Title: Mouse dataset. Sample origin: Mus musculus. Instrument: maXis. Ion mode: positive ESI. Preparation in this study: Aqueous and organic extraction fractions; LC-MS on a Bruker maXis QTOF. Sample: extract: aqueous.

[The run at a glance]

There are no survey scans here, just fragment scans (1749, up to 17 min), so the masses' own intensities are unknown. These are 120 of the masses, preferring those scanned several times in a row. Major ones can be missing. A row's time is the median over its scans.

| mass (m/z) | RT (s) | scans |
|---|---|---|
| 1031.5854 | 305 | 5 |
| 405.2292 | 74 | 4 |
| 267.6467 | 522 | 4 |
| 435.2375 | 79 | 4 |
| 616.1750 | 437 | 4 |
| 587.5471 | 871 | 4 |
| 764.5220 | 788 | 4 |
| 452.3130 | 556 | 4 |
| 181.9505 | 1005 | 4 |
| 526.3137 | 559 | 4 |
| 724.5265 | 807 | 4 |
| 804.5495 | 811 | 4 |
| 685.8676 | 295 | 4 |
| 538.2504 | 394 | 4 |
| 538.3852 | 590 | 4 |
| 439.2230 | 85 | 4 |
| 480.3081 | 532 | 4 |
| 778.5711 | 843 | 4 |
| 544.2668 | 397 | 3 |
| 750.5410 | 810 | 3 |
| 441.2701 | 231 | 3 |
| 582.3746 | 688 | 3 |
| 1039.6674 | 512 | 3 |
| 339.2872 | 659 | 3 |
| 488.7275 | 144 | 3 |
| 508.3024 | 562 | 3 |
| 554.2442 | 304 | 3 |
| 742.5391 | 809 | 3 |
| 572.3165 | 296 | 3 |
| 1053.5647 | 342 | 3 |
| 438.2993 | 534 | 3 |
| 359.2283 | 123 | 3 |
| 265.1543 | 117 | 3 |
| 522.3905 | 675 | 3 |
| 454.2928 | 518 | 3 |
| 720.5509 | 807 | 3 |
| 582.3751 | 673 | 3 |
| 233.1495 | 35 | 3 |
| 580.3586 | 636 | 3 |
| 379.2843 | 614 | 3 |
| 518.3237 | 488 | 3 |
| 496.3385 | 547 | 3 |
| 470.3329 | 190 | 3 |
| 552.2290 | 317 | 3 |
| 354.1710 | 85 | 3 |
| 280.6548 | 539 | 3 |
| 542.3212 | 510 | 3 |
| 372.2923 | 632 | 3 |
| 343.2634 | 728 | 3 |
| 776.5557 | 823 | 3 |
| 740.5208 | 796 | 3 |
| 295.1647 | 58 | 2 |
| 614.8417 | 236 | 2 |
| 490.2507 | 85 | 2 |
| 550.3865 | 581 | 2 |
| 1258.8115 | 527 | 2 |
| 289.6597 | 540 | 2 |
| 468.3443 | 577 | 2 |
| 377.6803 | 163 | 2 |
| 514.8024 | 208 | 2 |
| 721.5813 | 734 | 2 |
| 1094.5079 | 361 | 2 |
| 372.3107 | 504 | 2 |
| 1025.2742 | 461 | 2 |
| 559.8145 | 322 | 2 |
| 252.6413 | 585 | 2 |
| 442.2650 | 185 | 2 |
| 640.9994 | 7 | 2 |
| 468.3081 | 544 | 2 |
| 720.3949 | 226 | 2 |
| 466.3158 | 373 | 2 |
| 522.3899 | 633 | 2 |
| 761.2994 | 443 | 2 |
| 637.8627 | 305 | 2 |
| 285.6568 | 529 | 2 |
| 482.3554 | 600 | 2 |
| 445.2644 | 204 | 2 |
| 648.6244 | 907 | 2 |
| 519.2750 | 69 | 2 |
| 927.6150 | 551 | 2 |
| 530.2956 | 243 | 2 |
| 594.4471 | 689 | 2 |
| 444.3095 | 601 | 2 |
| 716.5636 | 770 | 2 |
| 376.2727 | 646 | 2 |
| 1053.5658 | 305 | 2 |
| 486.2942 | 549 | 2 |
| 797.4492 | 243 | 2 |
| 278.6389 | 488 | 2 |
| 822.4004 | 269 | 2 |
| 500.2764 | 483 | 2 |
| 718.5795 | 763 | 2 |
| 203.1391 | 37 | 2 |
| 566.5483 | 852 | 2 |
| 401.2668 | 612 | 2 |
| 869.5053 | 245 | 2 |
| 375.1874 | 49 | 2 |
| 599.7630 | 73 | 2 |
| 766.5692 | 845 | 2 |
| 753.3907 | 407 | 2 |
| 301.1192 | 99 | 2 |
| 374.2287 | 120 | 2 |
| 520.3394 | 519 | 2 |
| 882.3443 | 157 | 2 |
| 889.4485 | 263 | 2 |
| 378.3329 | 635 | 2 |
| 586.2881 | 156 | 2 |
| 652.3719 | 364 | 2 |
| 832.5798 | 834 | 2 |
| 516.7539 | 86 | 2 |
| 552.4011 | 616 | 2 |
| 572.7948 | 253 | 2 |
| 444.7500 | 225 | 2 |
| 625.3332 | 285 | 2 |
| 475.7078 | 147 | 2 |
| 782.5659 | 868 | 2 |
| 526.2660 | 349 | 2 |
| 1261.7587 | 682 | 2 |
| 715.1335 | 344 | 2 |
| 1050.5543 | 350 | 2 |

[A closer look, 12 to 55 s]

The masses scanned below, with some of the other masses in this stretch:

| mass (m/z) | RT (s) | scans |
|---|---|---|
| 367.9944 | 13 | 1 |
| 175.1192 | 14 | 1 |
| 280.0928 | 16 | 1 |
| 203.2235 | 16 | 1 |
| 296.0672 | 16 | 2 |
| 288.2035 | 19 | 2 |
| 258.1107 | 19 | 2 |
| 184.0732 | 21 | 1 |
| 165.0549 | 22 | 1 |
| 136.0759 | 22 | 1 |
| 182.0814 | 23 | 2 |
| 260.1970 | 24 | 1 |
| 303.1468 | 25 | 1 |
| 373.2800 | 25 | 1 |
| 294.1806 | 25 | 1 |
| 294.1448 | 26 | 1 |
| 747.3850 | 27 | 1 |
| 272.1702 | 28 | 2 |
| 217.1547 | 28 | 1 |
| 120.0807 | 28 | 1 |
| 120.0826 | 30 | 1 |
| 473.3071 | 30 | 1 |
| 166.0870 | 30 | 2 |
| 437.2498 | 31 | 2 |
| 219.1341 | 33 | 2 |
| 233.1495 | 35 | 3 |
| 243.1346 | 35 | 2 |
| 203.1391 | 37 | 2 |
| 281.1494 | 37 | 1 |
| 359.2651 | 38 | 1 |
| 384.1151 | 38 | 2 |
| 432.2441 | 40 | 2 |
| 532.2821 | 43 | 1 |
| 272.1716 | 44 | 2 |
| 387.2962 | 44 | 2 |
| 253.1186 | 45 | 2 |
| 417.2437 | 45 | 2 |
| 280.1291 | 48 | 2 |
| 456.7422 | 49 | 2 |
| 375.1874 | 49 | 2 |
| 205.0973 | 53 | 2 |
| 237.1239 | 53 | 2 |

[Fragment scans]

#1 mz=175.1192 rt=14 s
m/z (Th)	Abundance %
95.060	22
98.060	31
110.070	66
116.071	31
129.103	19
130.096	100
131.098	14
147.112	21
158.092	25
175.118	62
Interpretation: [M+H]+ of C6H14N4O2; best candidate, uncertain: Arginine, NC(N)=NCCCC(N)C(=O)O.
Annotated peaks: 95.060 C5H7N2+; 98.060 C5H8NO+ loss of CH7N3O; 116.071 C5H10NO2+ loss of CH5N3; 130.096 C5H12N3O+ loss of CH3NO; 158.092 C6H12N3O2+ loss of NH3; 175.118 precursor
Possible structures for C6H14N4O2 [M+H]+ (probability): Arginine, NC(N)=NCCCC(N)C(=O)O (58%); 1-N',6-N'-dihydroxyhexanediimidamide, NC(CCCCC(N)=NO)=NO (5%); none of these (37%)

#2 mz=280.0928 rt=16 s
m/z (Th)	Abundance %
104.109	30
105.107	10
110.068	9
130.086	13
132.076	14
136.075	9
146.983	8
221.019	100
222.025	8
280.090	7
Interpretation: [M+Na]+ of C8H20NO6P; best candidate, uncertain: Glycero-3-phosphocholine, C[N+](C)(C)CCOP(=O)([O-])OCC(O)CO. A better scan would help confirm this.
Annotated peaks: 130.086 C6H12NO2+; 136.075 C8H10NO+; 146.983 C4H4O4P+; 221.019 C5H11NaO6P+ loss of C3H9N; 280.090 precursor
Possible structures for C8H20NO6P [M+Na]+ (probability): Glycero-3-phosphocholine, C[N+](C)(C)CCOP(=O)([O-])OCC(O)CO (52%); beta-glycerylphosphocholine, C[N+](C)(C)CCOP(=O)([O-])OC(CO)CO (7%); none of these (41%)

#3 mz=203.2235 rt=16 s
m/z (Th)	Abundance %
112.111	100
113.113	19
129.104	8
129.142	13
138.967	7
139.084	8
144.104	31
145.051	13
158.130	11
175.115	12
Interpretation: Ion formula probably C10H27N4+. Much of the strong signal is not assigned to this ion.

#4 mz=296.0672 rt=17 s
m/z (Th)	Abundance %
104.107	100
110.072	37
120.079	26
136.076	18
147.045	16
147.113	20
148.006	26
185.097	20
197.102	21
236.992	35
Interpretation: Comes out with scan 2, and together they fit one molecule, C8H20NO6P, as [M+Na]+ there and [M+K]+ here. That would make the ion C8H20KNO6P+.

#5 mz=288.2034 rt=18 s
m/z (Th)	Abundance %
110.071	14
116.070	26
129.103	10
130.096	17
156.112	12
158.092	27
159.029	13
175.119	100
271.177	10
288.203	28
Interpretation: Tentatively isoleucylarginine, CCC(C)C(N)C(=O)NC(CCCN=C(N)N)C(=O)O or a related isomer (C12H25N5O3, [M+H]+). Likely class: Carboxylic acids and derivatives.
Annotated peaks: 110.071 C5H8N3+; 116.070 C5H10NO2+; 156.112 C7H14N3O+; 158.092 C6H12N3O2+; 175.119 C6H15N4O2+; 271.177 C12H23N4O3+ loss of NH3; 288.203 precursor
Possible structures for C12H25N5O3 [M+H]+ (probability): isoleucylarginine, CCC(C)C(N)C(=O)NC(CCCN=C(N)N)C(=O)O (24%); LR dipeptide, CC(C)CC(N)C(=O)NC(CCCN=C(N)N)C(=O)O (16%); NCCCCCC(=O)NC(CCCN=C(N)N)C(=O)O (5%); none of these (55%)

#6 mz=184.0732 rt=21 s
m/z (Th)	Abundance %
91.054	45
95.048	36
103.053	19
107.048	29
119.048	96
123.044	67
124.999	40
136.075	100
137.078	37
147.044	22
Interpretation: The ion is C5H15NO4P+. A better scan would help confirm this.
Annotated peaks: 124.999 C2H6O4P+ loss of C3H9N

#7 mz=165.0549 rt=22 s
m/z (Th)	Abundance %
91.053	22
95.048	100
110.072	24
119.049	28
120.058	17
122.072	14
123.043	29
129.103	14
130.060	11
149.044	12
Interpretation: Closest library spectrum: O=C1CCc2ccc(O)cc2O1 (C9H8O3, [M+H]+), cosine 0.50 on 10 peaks; too weak to name it. Candidate ion formulas, none certain: C9H9O3+ 0.87. Under C9H9O3+: assigned product ions: 123.043 C7H7O2+, 119.049 C8H7O+, 95.048 C6H7O+. Neutral losses: CH2O2 to 119.049.

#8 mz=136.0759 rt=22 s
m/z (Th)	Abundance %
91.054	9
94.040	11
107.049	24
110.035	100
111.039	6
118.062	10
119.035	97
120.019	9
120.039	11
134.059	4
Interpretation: Ion formula probably C8H10NO+. May be an in-source fragment. Much of the strong signal is not assigned to this ion.

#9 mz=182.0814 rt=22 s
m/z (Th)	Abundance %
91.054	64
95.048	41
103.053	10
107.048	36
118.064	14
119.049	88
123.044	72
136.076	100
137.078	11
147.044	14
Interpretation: [M+H]+ of Tyrosine (C9H11NO3); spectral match. NC(Cc1ccc(O)cc1)C(=O)O. Belongs to Organic acids and derivatives / Carboxylic acids and derivatives.
Annotated peaks: 91.054 C7H7+ benzyl/tropylium; 95.048 C6H7O+ (piece *c1ccc(O)cc1); 103.053 C8H7+ loss of CH5NO3; 107.048 C7H7O+ hydroxybenzyl; 118.064 C8H8N+ loss of CH2O2 + H2O; 119.049 C8H7O+ loss of CH5NO2; 123.044 C7H7O2+ loss of C2H5NO; 136.076 C8H10NO+ tyrosine immonium; 147.044 C9H7O2+ loss of H2O + NH3

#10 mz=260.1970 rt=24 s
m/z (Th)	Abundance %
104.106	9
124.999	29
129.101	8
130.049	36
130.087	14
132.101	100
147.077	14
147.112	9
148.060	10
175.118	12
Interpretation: By mass alone: 147.112 C6H15N2O2+, 130.087 C6H12NO2+, 130.049 C5H8NO3+, 104.106 C5H14NO+.

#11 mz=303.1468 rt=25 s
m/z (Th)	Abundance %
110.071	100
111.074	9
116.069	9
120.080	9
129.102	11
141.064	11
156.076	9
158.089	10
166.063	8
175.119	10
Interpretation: By mass alone: 156.076 C6H10N3O2+, 110.071 C5H8N3+. Commonly read as 110.071 (histidine immonium), though other structures fit.

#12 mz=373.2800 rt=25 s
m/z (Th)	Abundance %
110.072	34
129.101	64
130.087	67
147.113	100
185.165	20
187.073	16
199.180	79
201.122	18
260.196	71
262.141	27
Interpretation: Likely isoleucylisoleucyllysine, CCC(C)C(N)C(=O)NC(C(=O)NC(CCCCN)C(=O)O)C(C)CC or a close isomer (C18H36N4O4, [M+H]+). Likely class: Polypeptides.
Annotated peaks: 110.072 C5H8N3+; 130.087 C6H12NO2+; 147.113 C6H15N2O2+; 185.165 C10H21N2O+; 199.180 C11H23N2O+; 260.196 C12H26N3O3+

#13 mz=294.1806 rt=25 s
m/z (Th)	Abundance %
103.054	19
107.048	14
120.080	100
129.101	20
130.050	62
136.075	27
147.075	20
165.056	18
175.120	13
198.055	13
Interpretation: Ion formula probably C15H24N3O3+. Likely class: Carboxylic acids and derivatives.
Annotated peaks: 103.054 C8H7+; 107.048 C7H7O+; 130.050 C5H8NO3+; 136.075 C8H10NO+; 165.056 C12H7N+•
Possible structures for C15H23N3O3 [M+H]+ (probability): Lysylphenylalanine, NCCCCC(N)C(=O)NC(Cc1ccccc1)C(=O)O (15%); phenylalanyllysine, NCCCCC(NC(=O)C(N)Cc1ccccc1)C(=O)O (7%); none of these (78%)

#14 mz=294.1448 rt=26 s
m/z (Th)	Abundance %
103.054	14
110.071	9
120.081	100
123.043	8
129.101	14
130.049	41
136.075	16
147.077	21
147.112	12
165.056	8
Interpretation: Likely Phe-Gln, NC(=O)CCC(NC(=O)C(N)Cc1ccccc1)C(=O)O or a close isomer (C14H19N3O4, [M+H]+). Likely class: Carboxylic acids and derivatives.
Annotated peaks: 103.054 C8H7+; 110.071 C5H8N3+; 123.043 C7H7O2+; 130.049 C5H8NO3+; 136.075 C8H10NO+; 147.112 C6H15N2O2+

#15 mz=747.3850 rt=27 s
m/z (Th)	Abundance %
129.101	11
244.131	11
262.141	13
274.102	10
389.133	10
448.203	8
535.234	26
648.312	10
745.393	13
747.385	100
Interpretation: Ion C31H55N8O13+, likely [M+H]+ of C31H54N8O13; structure open. A better scan would help confirm this.
Annotated peaks: 244.131 C11H14N7+; 262.141 C11H16N7O+; 274.102 C10H16N3O6+; 648.312 C30H44N6O10+•; 747.385 precursor
Possible structures for C31H54N8O13 [M+H]+ (probability): CC(C)CC(NC(=O)C(N)C(C)C)C(=O)NC(CO)C(=O)NCC(=O)NC(CCC(=O)O)C(=O)NC(CC(=O)O)C(=O)NC(CCCCN)C(=O)O (28%); CCC(C)C(NC(=O)C(N)C(C)C)C(=O)NC(CO)C(=O)NCC(=O)NC(CCC(=O)O)C(=O)NC(CC(=O)O)C(=O)NC(CCCCN)C(=O)O (in silico) (6%); CC(C)CC(NC(=O)C(N)C(C)C)C(=O)NC(CO)C(=O)NC(C)C(=O)NC(CC(=O)O)C(=O)NC(CC(=O)O)C(=O)NC(CCCCN)C(=O)O (3%); none of these (63%)

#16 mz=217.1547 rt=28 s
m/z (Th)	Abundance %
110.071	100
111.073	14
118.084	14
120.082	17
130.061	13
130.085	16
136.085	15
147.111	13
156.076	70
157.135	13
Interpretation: Neutral losses: C2H4O2 to 157.135.

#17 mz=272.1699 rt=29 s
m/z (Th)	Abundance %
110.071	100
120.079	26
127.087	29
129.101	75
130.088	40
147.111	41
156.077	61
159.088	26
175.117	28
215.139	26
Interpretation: Candidate ion formulas, none certain: C11H22N5O3+ 0.24. By mass alone: 110.071 C5H8N3+. Commonly read as 110.071 (histidine immonium), though other structures fit.

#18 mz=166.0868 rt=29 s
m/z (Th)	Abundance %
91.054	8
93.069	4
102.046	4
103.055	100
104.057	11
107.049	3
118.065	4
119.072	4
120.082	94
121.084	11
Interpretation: The ion is C9H12NO2+.

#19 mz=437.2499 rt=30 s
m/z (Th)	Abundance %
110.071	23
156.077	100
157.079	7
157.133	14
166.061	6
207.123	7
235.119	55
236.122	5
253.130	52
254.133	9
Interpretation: Ion C20H33N6O5+, likely [M+H]+ of C20H32N6O5; structure open. Likely class: Polypeptides.
Annotated peaks: 110.071 C5H8N3+; 156.077 C6H10N3O2+; 157.133 C8H17N2O+; 166.061 C7H8N3O2+; 235.119 C11H15N4O2+; 253.130 C11H17N4O3+
Possible structures for C20H32N6O5 [M+H]+ (probability): CCC(C)C(NC(=O)C(C)N)C(=O)N1CCCC1C(=O)NC(Cc1cnc[nH]1)C(=O)O (in silico) (11%); CC(C)CC(NC(=O)C(C)N)C(=O)N1CCCC1C(=O)NC(Cc1cnc[nH]1)C(=O)O (in silico) (7%); none of these (82%)

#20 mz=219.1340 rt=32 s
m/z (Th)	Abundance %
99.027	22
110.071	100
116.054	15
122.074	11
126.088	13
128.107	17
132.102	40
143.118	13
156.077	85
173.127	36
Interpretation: Ion formula probably C9H19N2O4+. A better scan would help confirm this.

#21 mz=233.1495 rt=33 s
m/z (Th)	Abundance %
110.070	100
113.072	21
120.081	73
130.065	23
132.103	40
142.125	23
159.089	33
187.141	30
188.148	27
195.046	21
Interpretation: Ion formula probably C10H21N2O4+.

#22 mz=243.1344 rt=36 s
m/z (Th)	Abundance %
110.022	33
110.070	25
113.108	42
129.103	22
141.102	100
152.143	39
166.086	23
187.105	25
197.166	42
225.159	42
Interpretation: Ion formula probably C11H19N2O4+. A better scan would help confirm this.

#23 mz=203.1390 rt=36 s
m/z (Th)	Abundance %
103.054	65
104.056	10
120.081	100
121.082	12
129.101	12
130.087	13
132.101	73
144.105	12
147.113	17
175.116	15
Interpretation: Ion C9H19N2O3+, likely [M+H]+ of C9H18N2O3; structure open. Likely class: Carboxylic acids and derivatives.
Annotated peaks: 103.054 C8H7+; 130.087 C6H12NO2+ loss of C3H7NO; 132.101 C6H14NO2+ loss of C3H5NO; 147.113 C6H15N2O2+ loss of C3H4O
Possible structures for C9H18N2O3 [M+H]+ (probability): Ala-Ile, CCC(C)C(NC(=O)C(C)N)C(=O)O (15%); Ala-Leu, CC(C)CC(NC(=O)C(C)N)C(=O)O (3%); none of these (82%)

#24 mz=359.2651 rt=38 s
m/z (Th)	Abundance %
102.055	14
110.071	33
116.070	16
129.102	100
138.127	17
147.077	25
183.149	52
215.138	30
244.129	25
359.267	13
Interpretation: Candidate ion formulas, none certain: C17H35N4O4+ 0.18. By mass alone: 138.127 C9H16N+, 116.070 C5H10NO2+, 102.055 C4H8NO2+.

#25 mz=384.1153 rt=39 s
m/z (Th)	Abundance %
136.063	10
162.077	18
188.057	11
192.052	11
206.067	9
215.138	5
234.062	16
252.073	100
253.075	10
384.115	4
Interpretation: [M+H]+ of S-N6-succinyladenosine (C14H17N5O8); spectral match. O=C(O)CC(Nc1ncnc2c1ncn2C1OC(CO)C(O)C1O)C(=O)O. Class: Purine nucleosides.
Annotated peaks: 162.077 C7H8N5+; 188.057 C8H6N5O+; 192.052 C7H6N5O2+; 206.067 C8H8N5O2+; 234.062 C9H8N5O3+; 252.073 C9H10N5O4+ (piece *n1cnc2c(NC(CC(=O)O)C(=O)O)ncnc21); 384.115 precursor

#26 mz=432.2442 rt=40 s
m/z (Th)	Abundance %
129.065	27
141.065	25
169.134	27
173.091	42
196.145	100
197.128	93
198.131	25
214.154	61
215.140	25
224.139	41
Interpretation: Ion C18H34N5O7+, likely [M+H]+ of C18H33N5O7; structure open.
Annotated peaks: 129.065 C5H9N2O2+; 141.065 C6H9N2O2+; 169.134 C9H17N2O+; 196.145 C10H18N3O+; 197.128 C10H17N2O2+; 214.154 C10H20N3O2+; 215.140 C10H19N2O3+; 224.139 C11H18N3O2+
Possible structures for C18H33N5O7 [M+H]+ (probability): CC(C)CC(NC(=O)C(N)CCC(N)=O)C(=O)NC(C)C(=O)NC(C(=O)O)C(C)O (in silico) (12%); CCC(C)C(NC(=O)C(N)CCC(N)=O)C(=O)NC(C)C(=O)NC(C(=O)O)C(C)O (in silico) (6%); none of these (82%)

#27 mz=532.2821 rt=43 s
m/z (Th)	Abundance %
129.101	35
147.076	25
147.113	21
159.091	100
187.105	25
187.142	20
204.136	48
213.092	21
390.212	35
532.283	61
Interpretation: By mass alone: 159.091 C10H11N2+, 147.076 C5H11N2O3+. Commonly read as 159.091 (tryptophan immonium), though other structures fit.

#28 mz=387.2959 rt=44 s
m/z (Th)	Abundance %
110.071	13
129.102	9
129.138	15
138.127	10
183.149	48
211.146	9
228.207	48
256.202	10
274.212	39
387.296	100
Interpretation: Candidate ion formulas, none certain: C19H39N4O4+ 0.10. By mass alone: 138.127 C9H16N+, 129.138 C7H17N2+.

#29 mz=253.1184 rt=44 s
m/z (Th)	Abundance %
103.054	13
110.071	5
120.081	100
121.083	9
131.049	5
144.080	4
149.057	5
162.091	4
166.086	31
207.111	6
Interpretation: Tentatively Ser-phe, NC(CO)C(=O)NC(Cc1ccccc1)C(=O)O or a related isomer (C12H16N2O4, [M+H]+). Likely class: Carboxylic acids and derivatives.
Annotated peaks: 103.054 C8H7+; 131.049 C9H7O+; 162.091 C10H12NO+ loss of C2H5NO3; 166.086 C9H12NO2+ loss of C3H5NO2; 207.111 C11H15N2O2+ loss of CH2O2

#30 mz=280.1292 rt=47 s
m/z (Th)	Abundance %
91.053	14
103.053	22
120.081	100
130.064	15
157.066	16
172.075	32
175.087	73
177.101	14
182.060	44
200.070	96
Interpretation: [M+H]+ of C13H17N3O4. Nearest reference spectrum asparaginyl-phenylalanine, c1ccccc1CC(NC(=O)C(N)CC(N)=O)C(=O)O; the fit is partial, so an isomer is as likely. Compound class: Organic acids and derivatives > Carboxylic acids and derivatives.
Annotated peaks: 91.053 C7H7+; 103.053 C8H7+; 130.064 C9H8N+; 172.075 C11H10NO+; 175.087 C10H11N2O+; 177.101 C10H13N2O+; 182.060 C12H8NO+; 200.070 C12H10NO2+

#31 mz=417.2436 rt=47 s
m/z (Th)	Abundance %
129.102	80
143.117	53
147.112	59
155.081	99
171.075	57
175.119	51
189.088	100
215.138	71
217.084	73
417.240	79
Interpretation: By mass alone: 147.112 C6H15N2O2+.

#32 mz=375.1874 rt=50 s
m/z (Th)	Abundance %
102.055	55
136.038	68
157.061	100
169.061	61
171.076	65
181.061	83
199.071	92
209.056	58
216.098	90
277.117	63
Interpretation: Ion C15H27N4O7+, likely [M+H]+ of C15H26N4O7; structure open.
Annotated peaks: 102.055 C4H8NO2+; 136.038 C7H6NO2+; 157.061 C6H9N2O3+; 169.061 C7H9N2O3+; 171.076 C7H11N2O3+; 181.061 C8H9N2O3+; 199.071 C8H11N2O4+; 216.098 C8H14N3O4+; 277.117 C14H17N2O4+
Possible structures for C15H26N4O7 [M+H]+ (probability): Asn-Glu-Leu, CC(C)CC(NC(=O)C(CCC(=O)O)NC(=O)C(N)CC(N)=O)C(=O)O (13%); Asn-Glu-Ile, CCC(C)C(NC(=O)C(CCC(=O)O)NC(=O)C(N)CC(N)=O)C(=O)O (9%); none of these (78%)

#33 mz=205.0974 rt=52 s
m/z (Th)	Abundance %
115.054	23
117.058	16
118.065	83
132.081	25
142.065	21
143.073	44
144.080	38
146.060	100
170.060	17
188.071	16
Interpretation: [M+H]+, C11H12N2O2, c1(CC(N)C(=O)O)c[nH]c2ccccc12, Tryptophan [level 2]. Belongs to Organoheterocyclic compounds > Indoles and derivatives.
Annotated peaks: 115.054 C9H7+ loss of C2H6N2O2; 118.065 C8H8N+ (piece *c1c[nH]c2ccccc12); 132.081 C9H10N+ (piece *Cc1c[nH]c2ccccc12); 142.065 C10H8N+ loss of CH5NO2; 143.073 C10H9N+•; 144.080 C10H10N+ loss of CH3NO2; 146.060 C9H8NO+ loss of C2H5NO; 170.060 C11H8NO+ loss of H2O + NH3; 188.071 C11H10NO2+ loss of NH3

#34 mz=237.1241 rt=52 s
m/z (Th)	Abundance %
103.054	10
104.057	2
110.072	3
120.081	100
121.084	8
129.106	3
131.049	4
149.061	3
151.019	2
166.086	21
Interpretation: Ion C12H17N2O3+, likely [M+H]+ of C12H16N2O3; structure open. Likely class: Carboxylic acids and derivatives.
Annotated peaks: 103.054 C8H7+; 131.049 C9H7O+; 166.086 C9H12NO2+ loss of C3H5NO
Possible structures for C12H16N2O3 [M+H]+ (probability): 2-(ethylcarbamoylamino)-3-phenylpropanoic acid, CCNC(=O)NC(Cc1ccccc1)C(=O)O (14%); Ala-phe, CC(N)C(=O)NC(Cc1ccccc1)C(=O)O (11%); beta-Ala-Phe, NCCC(=O)NC(Cc1ccccc1)C(=O)O (5%); none of these (70%)

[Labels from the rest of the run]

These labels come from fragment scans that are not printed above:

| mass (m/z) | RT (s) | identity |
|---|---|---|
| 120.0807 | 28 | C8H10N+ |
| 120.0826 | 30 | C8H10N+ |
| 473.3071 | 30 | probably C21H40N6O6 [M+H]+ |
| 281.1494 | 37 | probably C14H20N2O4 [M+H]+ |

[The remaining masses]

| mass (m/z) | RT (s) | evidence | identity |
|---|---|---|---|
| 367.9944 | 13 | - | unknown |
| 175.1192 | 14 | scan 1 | tentatively Arginine, C6H14N4O2 [M+H]+ |
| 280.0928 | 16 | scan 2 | tentatively Glycero-3-phosphocholine, C8H20NO6P [M+Na]+ |
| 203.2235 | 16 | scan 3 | tentatively C10H27N4+ (the spectrum may be mixed) |
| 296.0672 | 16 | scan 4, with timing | probably [M+K]+ of the molecule that gives 280.0928 (tentatively Glycero-3-phosphocholine) |
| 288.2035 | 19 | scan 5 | tentatively isoleucylarginine or an isomer, C12H25N5O3 [M+H]+ |
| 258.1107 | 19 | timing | probably [M+H]+ of the molecule that gives 280.0928 (tentatively Glycero-3-phosphocholine) |
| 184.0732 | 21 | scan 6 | probably C5H15NO4P+ |
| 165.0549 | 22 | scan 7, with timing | probably [M+H-NH3]+ of the molecule that gives 182.0814 (putatively Tyrosine) |
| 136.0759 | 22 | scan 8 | tentatively C8H10NO+ (the spectrum may be mixed) |
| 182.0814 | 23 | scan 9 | putatively Tyrosine, C9H11NO3 [M+H]+ |
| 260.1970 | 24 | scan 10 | unknown |
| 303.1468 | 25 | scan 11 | unknown |
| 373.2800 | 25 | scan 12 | likely isoleucylisoleucyllysine or an isomer, C18H36N4O4 [M+H]+ |
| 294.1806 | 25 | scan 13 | tentatively C15H24N3O3+ |
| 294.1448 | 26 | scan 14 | likely Phe-Gln or an isomer, C14H19N3O4 [M+H]+ |
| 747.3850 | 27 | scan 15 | probably C31H54N8O13 [M+H]+ |
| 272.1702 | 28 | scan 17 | unknown |
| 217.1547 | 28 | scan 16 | unknown |
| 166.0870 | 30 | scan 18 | probably C9H12NO2+ |
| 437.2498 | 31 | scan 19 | probably C20H32N6O5 [M+H]+ |
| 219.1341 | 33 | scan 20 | tentatively C9H19N2O4+ |
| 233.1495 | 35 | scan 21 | tentatively C10H21N2O4+ |
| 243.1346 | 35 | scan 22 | tentatively C11H19N2O4+ |
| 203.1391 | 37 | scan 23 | probably C9H18N2O3 [M+H]+ |
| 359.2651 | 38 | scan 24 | unknown |
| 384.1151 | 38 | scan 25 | putatively S-N6-succinyladenosine, C14H17N5O8 [M+H]+ |
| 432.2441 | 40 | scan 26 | probably C18H33N5O7 [M+H]+ |
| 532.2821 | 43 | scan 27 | unknown |
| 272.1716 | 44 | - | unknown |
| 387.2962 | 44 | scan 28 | unknown |
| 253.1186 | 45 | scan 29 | tentatively Ser-phe or an isomer, C12H16N2O4 [M+H]+ |
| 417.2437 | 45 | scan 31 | unknown |
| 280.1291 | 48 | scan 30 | tentatively asparaginyl-phenylalanine or an isomer, C13H17N3O4 [M+H]+ |
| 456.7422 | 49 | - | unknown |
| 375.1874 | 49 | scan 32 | probably C15H26N4O7 [M+H]+ |
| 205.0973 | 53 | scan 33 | putatively Tryptophan, C11H12N2O2 [M+H]+ |
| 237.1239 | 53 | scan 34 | probably C12H16N2O3 [M+H]+ |

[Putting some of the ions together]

- At 16 s, 3 masses probably come from one molecule, tentatively Glycero-3-phosphocholine (C8H20NO6P): 280.0928 [M+Na]+, 258.1107 [M+H]+ and 296.0672 [M+K]+.
- At 23 s, 2 masses probably come from one molecule, putatively Tyrosine (C9H11NO3): 182.0814 [M+H]+ and 165.0549 [M+H-NH3]+.